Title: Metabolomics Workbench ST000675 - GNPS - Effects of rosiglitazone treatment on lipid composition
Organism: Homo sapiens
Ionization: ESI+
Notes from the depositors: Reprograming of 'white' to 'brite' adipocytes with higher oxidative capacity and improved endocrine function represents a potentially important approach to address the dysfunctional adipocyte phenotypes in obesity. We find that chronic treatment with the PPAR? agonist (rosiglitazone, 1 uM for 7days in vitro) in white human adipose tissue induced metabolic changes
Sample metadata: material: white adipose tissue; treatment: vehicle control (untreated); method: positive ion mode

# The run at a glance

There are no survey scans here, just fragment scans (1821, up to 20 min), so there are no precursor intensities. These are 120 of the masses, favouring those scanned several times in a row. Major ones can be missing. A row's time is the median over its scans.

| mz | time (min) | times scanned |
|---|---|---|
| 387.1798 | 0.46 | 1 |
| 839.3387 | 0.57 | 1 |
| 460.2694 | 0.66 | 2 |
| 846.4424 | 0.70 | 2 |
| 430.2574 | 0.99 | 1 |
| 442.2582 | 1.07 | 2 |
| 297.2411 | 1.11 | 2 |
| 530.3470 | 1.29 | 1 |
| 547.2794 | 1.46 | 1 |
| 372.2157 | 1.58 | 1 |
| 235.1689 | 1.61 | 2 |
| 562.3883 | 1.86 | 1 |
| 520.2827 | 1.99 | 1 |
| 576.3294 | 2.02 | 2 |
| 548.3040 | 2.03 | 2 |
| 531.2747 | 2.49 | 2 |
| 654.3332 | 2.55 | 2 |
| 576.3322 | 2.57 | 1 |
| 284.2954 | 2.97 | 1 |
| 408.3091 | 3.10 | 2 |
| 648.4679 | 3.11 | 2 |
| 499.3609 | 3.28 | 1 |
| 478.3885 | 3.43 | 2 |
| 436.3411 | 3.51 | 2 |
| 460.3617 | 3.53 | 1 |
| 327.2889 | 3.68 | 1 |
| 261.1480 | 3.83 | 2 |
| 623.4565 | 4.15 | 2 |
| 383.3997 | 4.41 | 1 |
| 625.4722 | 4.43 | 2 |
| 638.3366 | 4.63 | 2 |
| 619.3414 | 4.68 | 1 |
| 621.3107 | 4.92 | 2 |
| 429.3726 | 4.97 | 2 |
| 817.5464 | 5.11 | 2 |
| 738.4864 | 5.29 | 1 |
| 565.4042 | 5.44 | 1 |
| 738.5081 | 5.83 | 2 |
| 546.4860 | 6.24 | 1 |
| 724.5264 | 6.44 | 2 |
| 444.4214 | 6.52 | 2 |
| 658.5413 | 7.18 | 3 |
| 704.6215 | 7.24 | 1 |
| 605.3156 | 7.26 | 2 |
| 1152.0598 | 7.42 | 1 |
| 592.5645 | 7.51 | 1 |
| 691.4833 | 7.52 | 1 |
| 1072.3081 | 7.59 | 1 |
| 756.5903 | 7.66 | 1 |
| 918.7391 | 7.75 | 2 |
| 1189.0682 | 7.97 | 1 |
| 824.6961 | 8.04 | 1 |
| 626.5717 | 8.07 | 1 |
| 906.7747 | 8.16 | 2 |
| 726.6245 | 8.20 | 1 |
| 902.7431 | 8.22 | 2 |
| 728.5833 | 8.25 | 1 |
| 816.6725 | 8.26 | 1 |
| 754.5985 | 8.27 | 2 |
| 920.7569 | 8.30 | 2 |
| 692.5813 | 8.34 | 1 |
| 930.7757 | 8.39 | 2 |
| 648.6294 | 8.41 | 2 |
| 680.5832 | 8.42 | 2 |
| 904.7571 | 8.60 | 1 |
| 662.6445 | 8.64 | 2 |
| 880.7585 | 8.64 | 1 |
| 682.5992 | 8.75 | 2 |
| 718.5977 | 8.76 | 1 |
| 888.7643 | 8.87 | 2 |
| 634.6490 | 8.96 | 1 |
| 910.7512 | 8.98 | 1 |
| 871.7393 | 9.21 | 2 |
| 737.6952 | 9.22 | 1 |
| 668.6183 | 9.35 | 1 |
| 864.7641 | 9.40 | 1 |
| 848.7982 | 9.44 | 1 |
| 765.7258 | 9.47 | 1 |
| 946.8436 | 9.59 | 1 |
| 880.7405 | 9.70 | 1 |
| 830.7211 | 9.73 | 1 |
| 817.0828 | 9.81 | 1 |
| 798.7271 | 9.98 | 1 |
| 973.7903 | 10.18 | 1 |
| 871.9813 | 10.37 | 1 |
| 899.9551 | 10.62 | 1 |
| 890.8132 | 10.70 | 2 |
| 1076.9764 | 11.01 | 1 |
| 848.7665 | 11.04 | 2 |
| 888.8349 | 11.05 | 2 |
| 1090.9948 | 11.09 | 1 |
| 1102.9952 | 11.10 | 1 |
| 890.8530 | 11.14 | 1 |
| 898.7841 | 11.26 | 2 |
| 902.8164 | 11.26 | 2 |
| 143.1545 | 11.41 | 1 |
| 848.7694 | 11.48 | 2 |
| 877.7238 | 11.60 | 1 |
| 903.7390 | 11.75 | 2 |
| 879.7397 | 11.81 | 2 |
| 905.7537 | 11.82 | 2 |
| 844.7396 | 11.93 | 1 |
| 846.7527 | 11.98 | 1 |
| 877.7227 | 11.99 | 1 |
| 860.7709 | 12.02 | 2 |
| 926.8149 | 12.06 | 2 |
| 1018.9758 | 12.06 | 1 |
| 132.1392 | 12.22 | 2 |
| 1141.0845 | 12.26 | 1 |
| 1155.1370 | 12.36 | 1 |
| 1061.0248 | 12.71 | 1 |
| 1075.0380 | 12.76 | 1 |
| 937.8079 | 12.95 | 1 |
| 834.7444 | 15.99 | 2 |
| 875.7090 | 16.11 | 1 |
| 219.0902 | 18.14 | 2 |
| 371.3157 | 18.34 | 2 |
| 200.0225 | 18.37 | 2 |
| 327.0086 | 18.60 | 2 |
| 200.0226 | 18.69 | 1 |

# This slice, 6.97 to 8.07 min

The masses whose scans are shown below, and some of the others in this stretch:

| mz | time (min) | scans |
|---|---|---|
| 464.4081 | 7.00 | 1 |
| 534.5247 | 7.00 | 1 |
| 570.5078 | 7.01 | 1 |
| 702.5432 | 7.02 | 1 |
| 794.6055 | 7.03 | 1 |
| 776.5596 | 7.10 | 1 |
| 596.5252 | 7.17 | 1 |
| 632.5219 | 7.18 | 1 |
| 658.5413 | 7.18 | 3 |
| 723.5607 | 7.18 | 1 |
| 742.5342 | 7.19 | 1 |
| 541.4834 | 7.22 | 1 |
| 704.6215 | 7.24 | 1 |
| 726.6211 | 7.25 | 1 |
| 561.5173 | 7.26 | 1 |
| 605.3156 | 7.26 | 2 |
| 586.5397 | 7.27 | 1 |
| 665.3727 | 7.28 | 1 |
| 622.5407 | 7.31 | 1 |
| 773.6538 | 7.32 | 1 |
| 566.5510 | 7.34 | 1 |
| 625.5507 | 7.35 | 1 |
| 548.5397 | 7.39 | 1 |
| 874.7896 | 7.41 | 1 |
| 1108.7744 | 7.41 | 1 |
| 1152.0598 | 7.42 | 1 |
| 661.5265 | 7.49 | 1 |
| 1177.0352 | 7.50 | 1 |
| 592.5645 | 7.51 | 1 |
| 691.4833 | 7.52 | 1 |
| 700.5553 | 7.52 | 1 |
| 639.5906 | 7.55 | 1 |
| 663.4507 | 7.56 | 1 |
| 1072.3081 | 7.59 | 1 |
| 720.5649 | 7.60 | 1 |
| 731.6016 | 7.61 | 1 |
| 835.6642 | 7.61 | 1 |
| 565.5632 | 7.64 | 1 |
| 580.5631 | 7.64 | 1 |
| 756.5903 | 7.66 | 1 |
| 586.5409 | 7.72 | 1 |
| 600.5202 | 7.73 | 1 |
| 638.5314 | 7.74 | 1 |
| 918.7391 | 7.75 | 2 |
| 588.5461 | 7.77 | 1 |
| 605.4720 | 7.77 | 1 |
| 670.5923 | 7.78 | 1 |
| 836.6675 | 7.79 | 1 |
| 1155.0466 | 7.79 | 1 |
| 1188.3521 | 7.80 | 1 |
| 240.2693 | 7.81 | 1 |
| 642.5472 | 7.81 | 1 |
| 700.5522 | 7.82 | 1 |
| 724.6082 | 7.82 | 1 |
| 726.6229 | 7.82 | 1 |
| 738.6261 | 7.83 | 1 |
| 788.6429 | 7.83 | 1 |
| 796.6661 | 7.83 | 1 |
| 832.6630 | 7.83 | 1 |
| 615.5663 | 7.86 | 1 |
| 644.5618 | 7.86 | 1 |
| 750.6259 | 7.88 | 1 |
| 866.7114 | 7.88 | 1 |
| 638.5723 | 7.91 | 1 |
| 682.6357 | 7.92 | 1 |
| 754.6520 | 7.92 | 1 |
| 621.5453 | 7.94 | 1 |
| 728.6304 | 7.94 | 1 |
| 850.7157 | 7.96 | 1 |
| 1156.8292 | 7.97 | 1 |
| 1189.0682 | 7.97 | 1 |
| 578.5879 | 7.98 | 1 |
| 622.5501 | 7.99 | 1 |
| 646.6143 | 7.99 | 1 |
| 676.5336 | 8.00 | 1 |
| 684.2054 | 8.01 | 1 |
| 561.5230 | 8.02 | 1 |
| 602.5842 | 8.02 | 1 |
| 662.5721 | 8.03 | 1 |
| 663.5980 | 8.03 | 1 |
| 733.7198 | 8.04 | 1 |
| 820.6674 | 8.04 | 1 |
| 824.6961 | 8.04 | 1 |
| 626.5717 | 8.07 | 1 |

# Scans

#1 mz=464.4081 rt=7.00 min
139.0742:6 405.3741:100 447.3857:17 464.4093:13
C29H54NO3+; most likely C29H50O3 as [M+NH4]+. No structure assigned.
Assigned peaks:
405.3741 C27H49O2+ (C2H5NO lost)
447.3857 C29H51O3+ (NH3 lost)
464.4093 precursor

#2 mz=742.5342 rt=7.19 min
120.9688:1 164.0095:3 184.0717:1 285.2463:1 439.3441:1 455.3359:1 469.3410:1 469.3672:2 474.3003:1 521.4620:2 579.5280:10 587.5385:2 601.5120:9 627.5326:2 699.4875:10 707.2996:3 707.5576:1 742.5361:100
Tentative composition C39H78NNaO8P+. Class: Glycerophospholipids.
Assigned peaks:
120.9688 C2H2O4P+
164.0095 C2H8NNaO4P+
439.3441 C26H47O5+
469.3672 C24H54O6P+
474.3003 C24H45NO6P+
521.4620 C36H59NO+•
587.5385 C37H72NaO3+ (C2H6NO5P lost)
742.5361 precursor

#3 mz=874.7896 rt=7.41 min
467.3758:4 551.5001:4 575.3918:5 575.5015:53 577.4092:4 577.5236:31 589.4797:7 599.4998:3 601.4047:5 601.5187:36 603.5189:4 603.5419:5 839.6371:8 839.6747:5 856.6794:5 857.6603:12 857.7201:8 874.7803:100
Lipid: TG 52:3 (C55H100O6, [M+NH4]+).
Assigned peaks:
467.3758 C28H51O5+
575.5015 C37H67O4+
577.5236 C37H69O4+
601.5187 C39H69O4+
874.7803 precursor

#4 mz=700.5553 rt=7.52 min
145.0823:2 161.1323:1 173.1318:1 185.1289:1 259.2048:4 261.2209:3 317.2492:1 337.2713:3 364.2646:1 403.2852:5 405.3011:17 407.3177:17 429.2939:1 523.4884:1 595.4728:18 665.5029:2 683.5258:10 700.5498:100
By mass alone: 161.1323 C12H17+. No formula scored well. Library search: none.

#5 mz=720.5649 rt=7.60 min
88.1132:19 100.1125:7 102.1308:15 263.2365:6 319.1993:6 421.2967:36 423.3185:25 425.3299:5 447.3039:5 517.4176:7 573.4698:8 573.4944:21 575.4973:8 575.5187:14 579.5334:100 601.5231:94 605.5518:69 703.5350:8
By mass alone: 100.1125 C6H14N+, 88.1132 C5H14N+. No formula scored well. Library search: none.

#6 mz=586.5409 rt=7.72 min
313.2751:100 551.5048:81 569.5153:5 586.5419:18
[M+NH4]+ of DG 16:0_16:0, C35H68O5 (rule-based lipid annotation).
Assigned peaks:
313.2751 C19H37O3+
551.5048 C35H67O4+ (H2O + NH3 lost)
569.5153 C35H69O5+ (NH3 lost)
586.5419 precursor

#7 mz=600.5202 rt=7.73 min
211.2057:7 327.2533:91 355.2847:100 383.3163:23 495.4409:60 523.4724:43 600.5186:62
Lipid: TG 32:0 (C35H66O6, [M+NH4]+).
Assigned peaks:
211.2057 C14H27O+
327.2533 C19H35O4+
355.2847 C21H39O4+
383.3163 C23H43O4+
495.4409 C31H59O4+ (C4H11NO2 lost)
523.4724 C33H63O4+ (C2H7NO2 lost)
600.5186 precursor

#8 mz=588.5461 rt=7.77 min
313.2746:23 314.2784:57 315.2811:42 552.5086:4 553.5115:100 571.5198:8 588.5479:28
Tentative composition C35H72NO5+. The selected precursor is its M+2 isotope peak.

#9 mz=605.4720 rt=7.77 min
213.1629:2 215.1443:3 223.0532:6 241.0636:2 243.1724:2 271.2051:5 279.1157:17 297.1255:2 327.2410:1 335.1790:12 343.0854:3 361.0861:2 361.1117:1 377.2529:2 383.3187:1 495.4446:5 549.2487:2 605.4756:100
Elutes with scan 7, and the two masses fit one molecule, C35H66O6, as [M+NH4]+ there and [M+Na]+ here. So this ion is probably C35H66NaO6+.

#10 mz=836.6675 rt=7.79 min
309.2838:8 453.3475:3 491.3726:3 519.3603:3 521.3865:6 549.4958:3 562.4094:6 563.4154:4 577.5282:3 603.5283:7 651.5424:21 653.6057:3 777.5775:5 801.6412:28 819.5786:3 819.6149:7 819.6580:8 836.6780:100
Tentative composition C47H93N2NaO6P+. The selected precursor is its M+1 isotope peak.

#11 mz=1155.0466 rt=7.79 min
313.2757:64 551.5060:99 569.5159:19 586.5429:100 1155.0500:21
Comes out with scan 6, and the two masses fit one molecule, C35H68O5, as [M+NH4]+ there and [2M+NH4]+ here. The ion is then C70H140NO10+.

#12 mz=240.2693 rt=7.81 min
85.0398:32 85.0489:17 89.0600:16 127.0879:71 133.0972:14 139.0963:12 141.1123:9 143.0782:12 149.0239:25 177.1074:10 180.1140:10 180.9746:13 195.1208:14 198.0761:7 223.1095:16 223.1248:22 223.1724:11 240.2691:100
No formula scored well. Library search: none.

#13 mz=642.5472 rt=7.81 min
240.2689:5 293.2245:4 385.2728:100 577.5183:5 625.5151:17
C41H72NO4+; most likely C41H68O4 as [M+NH4]+. No structure assigned. Class: Glycerolipids.
Assigned peaks:
240.2689 C16H34N+
385.2728 C25H37O3+
577.5183 C37H69O4+ (C4H3N lost)

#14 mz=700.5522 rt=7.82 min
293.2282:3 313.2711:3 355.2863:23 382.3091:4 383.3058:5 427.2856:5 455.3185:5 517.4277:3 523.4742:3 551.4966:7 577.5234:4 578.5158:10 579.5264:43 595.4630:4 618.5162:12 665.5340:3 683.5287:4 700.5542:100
Tentative composition C43H74NO6+. A better scan would help confirm this.
Assigned peaks:
293.2282 C22H29+
355.2863 C21H39O4+
427.2856 C27H39O4+
455.3185 C29H43O4+
517.4277 C33H57O4+ (C10H17NO2 lost)
523.4742 C33H63O4+ (C10H11NO2 lost)
578.5158 C36H68NO4+ (C7H6O2 lost)
595.4630 C38H61NO4+•
683.5287 C43H71O6+ (NH3 lost)
700.5542 precursor

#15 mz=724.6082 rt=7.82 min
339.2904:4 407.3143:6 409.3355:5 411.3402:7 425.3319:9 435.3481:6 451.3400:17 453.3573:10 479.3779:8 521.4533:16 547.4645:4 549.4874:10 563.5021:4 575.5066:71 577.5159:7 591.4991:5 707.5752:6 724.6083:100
Tentative composition C43H82NO7+.
Assigned peaks:
339.2904 C21H39O3+
407.3143 C25H43O4+
435.3481 C27H47O4+
453.3573 C27H49O5+
549.4874 C35H65O4+ (C8H17NO3 lost)
563.5021 C36H67O4+ (C7H15NO3 lost)
575.5066 C37H67O4+ (C6H15NO3 lost)
591.4991 C37H67O5+ (C6H15NO2 lost)
724.6083 precursor

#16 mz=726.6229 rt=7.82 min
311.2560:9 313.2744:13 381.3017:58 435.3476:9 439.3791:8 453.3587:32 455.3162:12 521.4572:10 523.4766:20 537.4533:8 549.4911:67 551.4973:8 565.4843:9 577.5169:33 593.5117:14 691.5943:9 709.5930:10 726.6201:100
Tentative composition C43H84NO7+.
Assigned peaks:
313.2744 C19H37O3+
381.3017 C23H41O4+
439.3791 C27H51O4+
453.3587 C27H49O5+
521.4572 C33H61O4+
523.4766 C33H63O4+
537.4533 C33H61O5+ (C10H23NO2 lost)
549.4911 C35H65O4+ (C8H19NO3 lost)
565.4843 C35H65O5+ (C8H19NO2 lost)
726.6201 precursor

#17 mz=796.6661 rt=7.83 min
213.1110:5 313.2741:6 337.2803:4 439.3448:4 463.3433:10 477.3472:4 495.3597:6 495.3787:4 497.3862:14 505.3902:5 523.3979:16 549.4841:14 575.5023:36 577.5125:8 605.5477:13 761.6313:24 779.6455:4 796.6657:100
Tentative composition C47H90NO8+.
Assigned peaks:
313.2741 C19H37O3+
439.3448 C26H47O5+
495.3597 C28H49NO6+•
497.3862 C29H53O6+
523.3979 C31H55O6+
575.5023 C37H67O4+
761.6313 C47H85O7+ (H2O + NH3 lost)
779.6455 C47H87O8+ (NH3 lost)
796.6657 precursor

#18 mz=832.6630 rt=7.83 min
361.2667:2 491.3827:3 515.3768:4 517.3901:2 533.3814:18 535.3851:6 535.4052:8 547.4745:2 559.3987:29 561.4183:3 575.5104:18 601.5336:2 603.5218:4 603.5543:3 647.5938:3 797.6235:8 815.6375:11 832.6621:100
Likely the lipid HexCer 42:2;O2 (C48H91NO8, [M+Na]+). This ion alone may not settle the call.
Assigned peaks:
517.3901 C30H54NaO5+
533.3814 C30H54NaO6+
559.3987 C32H56NaO6+
603.5218 C35H71O7+
603.5543 C36H75O6+
647.5938 C40H80NaO4+ (C8H11NO4 lost)
815.6375 C48H88NaO8+ (NH3 lost)
832.6621 precursor

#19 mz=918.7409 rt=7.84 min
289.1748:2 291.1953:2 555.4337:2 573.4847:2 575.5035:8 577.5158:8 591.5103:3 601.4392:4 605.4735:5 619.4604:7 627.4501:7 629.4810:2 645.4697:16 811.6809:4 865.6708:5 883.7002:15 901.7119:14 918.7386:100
Tentative composition C55H100NO9+. A better scan would help confirm this.
Assigned peaks:
291.1953 C18H27O3+
555.4337 C35H57NO4+•
575.5035 C37H67O4+
601.4392 C36H59NO6+•
619.4604 C37H63O7+
627.4501 C35H63O9+
629.4810 C39H65O6+
811.6809 C52H91O6+ (C3H9NO3 lost)
883.7002 C55H95O8+ (H2O + NH3 lost)
901.7119 C55H97O9+ (NH3 lost)
918.7386 precursor

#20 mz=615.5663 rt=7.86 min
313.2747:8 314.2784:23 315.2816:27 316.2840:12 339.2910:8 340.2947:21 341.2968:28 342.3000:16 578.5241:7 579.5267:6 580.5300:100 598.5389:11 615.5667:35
Neutral losses: H2O + NH3 to 580.5300. Tentative formulas, best first: C36H75N2O5+ 0.84. The first would be C36H71NO5 as [M+NH4]+. Under C36H75N2O5+: fragments: 598.5389 C36H72NO5+, 580.5300 C36H70NO4+, 342.3000 C20H40NO3+, 315.2816 C21H35N2+, 313.2747 C19H37O3+. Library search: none.

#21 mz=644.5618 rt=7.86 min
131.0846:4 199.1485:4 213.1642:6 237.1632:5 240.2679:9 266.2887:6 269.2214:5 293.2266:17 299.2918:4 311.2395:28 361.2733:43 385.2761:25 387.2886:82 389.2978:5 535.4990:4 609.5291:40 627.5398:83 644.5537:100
Neutral losses: NH3 to 627.5398, H2O + NH3 to 609.5291. Tentative formulas, best first: C41H74NO4+ 0.78. The first would be C41H70O4 as [M+NH4]+. Under C41H74NO4+: fragment formulas: 627.5398 C41H71O4+, 609.5291 C41H69O3+, 387.2886 C25H39O3+, 361.2733 C23H37O3+, 311.2395 C22H31O+, 293.2266 C22H29+, 240.2679 C16H34N+, 237.1632 C18H21+, 213.1642 C16H21+, 199.1485 C15H19+. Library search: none.

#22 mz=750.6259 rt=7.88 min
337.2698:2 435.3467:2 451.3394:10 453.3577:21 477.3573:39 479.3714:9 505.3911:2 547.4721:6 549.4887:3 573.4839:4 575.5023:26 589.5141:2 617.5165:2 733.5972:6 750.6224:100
Tentative composition C45H84NO7+.
Assigned peaks:
435.3467 C27H47O4+
453.3577 C27H49O5+
477.3573 C29H49O5+
479.3714 C29H51O5+
505.3911 C31H53O5+
547.4721 C35H63O4+
549.4887 C35H65O4+
575.5023 C37H67O4+ (C8H17NO3 lost)
617.5165 C39H69O5+ (C6H15NO2 lost)
733.5972 C45H81O7+ (NH3 lost)
750.6224 precursor

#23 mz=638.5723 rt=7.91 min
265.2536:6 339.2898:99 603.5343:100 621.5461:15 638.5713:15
[M+NH4]+ of DG 18:1_18:1, C39H72O5 (rule-based lipid annotation).
Assigned peaks:
265.2536 C18H33O+
339.2898 C21H39O3+
603.5343 C39H71O4+ (H2O + NH3 lost)
621.5461 C39H73O5+ (NH3 lost)
638.5713 precursor

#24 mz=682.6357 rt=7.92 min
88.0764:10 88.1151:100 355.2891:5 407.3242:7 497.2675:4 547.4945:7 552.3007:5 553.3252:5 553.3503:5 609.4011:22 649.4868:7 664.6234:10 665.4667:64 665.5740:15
Ion formula C42H84NO5+; adduct and structure open.

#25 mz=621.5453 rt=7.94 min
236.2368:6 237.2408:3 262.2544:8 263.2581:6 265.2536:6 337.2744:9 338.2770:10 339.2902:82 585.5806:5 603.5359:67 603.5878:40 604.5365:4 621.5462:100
Comes out with scan 23, and the two masses fit one molecule, C39H72O5, as [M+NH4]+ there and [M+H]+ here. The ion is then C39H73O5+.
Assigned peaks:
265.2536 C18H33O+
337.2744 C21H37O3+
339.2902 C21H39O3+
603.5359 C39H71O4+ (H2O lost)
621.5462 precursor

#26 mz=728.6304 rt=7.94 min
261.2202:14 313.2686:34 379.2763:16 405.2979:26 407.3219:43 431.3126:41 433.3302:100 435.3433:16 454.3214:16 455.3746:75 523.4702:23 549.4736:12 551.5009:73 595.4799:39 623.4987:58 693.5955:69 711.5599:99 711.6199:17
Neutral losses: H2O + NH3 to 693.5955. No formula scored well. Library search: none.

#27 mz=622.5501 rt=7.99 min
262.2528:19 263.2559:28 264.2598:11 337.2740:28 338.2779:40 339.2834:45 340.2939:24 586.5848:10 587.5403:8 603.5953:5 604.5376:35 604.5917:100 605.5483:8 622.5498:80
Tentative composition C39H73O5+. The selected precursor is its M+1 isotope peak.

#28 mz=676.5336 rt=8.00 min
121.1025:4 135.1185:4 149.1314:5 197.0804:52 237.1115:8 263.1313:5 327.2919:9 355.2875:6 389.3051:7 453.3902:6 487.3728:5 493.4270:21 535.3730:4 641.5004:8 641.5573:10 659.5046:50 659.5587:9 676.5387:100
Neutral losses: H2O + NH3 to 641.5004. By mass alone: 121.1025 C9H13+. No formula scored well. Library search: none.

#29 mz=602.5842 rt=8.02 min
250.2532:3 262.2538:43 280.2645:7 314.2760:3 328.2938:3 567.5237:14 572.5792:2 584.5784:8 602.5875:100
Likely the lipid Cer 40:2;O2 (C40H77NO3, [M+H-H2O]+).
Assigned peaks:
250.2532 C17H32N+
262.2538 C18H32N+
280.2645 C18H34NO+
572.5792 C39H74NO+ (CH2O lost)
584.5784 C40H74NO+ (H2O lost)
602.5875 precursor

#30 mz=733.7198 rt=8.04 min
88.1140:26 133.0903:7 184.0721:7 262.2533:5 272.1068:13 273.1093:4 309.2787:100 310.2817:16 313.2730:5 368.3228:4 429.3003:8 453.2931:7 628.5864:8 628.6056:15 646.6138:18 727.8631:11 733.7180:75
Tentative formulas, best first: C47H93N2O3+ 0.15. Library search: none.

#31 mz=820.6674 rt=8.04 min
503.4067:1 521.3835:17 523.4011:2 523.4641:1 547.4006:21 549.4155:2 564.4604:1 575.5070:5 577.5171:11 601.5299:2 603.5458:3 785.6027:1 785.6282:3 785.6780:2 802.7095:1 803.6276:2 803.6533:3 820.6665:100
Tentative composition C49H90NO8+.
Assigned peaks:
521.3835 C31H53O6+
523.4011 C31H55O6+
547.4006 C33H55O6+
549.4155 C33H57O6+
575.5070 C37H67O4+
577.5171 C37H69O4+
785.6282 C49H85O7+ (H2O + NH3 lost)
820.6665 precursor

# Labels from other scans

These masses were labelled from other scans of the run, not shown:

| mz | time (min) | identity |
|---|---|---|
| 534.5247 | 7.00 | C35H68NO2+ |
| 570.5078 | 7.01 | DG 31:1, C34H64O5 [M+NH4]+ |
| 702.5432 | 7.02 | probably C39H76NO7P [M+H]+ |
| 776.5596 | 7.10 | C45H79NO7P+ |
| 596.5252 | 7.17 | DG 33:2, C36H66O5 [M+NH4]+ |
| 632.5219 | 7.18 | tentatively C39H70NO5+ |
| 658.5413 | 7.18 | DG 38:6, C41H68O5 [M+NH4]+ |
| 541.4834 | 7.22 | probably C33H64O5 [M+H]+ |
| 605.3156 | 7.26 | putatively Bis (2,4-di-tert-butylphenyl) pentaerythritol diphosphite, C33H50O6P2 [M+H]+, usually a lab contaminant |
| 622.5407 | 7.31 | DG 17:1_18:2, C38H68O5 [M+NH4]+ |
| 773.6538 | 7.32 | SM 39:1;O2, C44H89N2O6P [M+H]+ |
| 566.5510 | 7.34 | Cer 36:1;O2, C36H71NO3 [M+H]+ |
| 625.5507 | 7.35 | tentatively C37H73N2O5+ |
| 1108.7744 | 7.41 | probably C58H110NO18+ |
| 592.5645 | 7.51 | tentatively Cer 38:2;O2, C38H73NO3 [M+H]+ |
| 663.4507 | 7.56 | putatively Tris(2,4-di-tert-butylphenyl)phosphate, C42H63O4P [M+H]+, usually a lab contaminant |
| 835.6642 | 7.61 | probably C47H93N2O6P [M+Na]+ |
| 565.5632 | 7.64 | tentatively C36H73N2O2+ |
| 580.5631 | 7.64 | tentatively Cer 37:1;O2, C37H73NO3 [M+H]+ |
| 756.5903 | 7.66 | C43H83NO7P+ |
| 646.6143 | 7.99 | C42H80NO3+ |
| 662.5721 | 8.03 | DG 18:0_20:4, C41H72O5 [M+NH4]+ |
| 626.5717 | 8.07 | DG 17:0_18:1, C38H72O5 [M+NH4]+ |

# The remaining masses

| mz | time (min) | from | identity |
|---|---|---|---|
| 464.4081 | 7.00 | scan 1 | probably C29H50O3 [M+NH4]+ |
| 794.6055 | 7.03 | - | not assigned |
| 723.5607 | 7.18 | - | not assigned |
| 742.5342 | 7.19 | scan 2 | tentatively C39H78NNaO8P+ |
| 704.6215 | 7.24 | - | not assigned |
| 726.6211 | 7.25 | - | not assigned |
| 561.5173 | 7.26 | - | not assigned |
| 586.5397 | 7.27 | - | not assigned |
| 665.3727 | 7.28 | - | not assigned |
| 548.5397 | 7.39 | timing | probably [M+H-H2O]+ of the molecule that gives 566.5510 (Cer 36:1;O2) |
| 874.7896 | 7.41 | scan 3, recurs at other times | TG 52:3, C55H100O6 [M+NH4]+ (perhaps background, or a peak's tail) |
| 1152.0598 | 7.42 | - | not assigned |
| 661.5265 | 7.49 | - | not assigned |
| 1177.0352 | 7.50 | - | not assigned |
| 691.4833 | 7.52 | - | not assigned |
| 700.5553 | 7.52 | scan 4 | not assigned |
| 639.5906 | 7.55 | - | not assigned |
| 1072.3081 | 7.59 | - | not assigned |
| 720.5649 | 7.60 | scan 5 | not assigned |
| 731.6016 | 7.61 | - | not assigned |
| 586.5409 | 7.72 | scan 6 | DG 16:0_16:0, C35H68O5 [M+NH4]+ |
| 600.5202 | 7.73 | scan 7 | TG 32:0, C35H66O6 [M+NH4]+ |
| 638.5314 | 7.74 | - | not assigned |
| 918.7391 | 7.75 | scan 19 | tentatively C55H100NO9+ |
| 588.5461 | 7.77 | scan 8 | perhaps an isotope peak of C35H72NO5+ |
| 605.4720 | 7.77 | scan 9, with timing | probably [M+Na]+ of the molecule that gives 600.5202 (TG 32:0) |
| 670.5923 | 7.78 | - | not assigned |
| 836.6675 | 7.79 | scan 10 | perhaps an isotope peak of C47H93N2NaO6P+ |
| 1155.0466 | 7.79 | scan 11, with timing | probably [2M+NH4]+ of the molecule that gives 586.5409 (DG 16:0_16:0) |
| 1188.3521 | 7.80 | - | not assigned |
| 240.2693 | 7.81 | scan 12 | not assigned |
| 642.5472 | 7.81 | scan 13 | probably C41H68O4 [M+NH4]+ |
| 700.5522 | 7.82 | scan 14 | tentatively C43H74NO6+ |
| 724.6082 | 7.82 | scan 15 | tentatively C43H82NO7+ |
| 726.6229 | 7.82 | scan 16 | tentatively C43H84NO7+ |
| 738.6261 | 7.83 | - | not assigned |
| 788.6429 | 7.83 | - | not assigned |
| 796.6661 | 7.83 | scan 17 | tentatively C47H90NO8+ |
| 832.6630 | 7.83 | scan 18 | likely HexCer 42:2;O2, C48H91NO8 [M+Na]+ |
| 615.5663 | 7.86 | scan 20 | not assigned |
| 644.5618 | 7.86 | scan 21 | not assigned |
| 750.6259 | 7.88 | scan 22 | tentatively C45H84NO7+ |
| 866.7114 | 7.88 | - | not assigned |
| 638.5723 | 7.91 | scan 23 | DG 18:1_18:1, C39H72O5 [M+NH4]+ |
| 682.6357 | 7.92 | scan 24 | probably C42H84NO5+ |
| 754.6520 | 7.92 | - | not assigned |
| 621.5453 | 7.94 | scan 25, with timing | probably [M+H]+ of the molecule that gives 638.5723 (DG 18:1_18:1) |
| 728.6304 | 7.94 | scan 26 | not assigned |
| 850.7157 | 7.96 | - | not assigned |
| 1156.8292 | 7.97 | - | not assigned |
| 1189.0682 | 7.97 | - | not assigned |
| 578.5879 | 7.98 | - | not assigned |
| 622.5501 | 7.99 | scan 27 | perhaps an isotope peak of C39H73O5+ |
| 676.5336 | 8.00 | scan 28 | not assigned |
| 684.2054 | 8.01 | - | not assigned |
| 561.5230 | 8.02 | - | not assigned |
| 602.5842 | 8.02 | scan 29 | likely Cer 40:2;O2, C40H77NO3 [M+H-H2O]+ |
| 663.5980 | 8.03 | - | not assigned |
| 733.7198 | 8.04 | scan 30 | not assigned |
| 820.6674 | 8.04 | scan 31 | tentatively C49H90NO8+ |
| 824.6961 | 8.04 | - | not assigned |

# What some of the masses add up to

- At 7.34 min, 2 masses probably come from one molecule, Cer 36:1;O2 (C36H71NO3): 566.5510 [M+H]+ and 548.5397 [M+H-H2O]+.
- At 7.72 min, 2 masses probably come from one molecule, DG 16:0_16:0 (C35H68O5): 586.5409 [M+NH4]+ and 1155.0466 [2M+NH4]+.
- At 7.73 min, 2 masses probably come from one molecule, TG 32:0 (C35H66O6): 600.5202 [M+NH4]+ and 605.4720 [M+Na]+.
- At 7.91 min, 2 masses probably come from one molecule, DG 18:1_18:1 (C39H72O5): 638.5723 [M+NH4]+ and 621.5453 [M+H]+.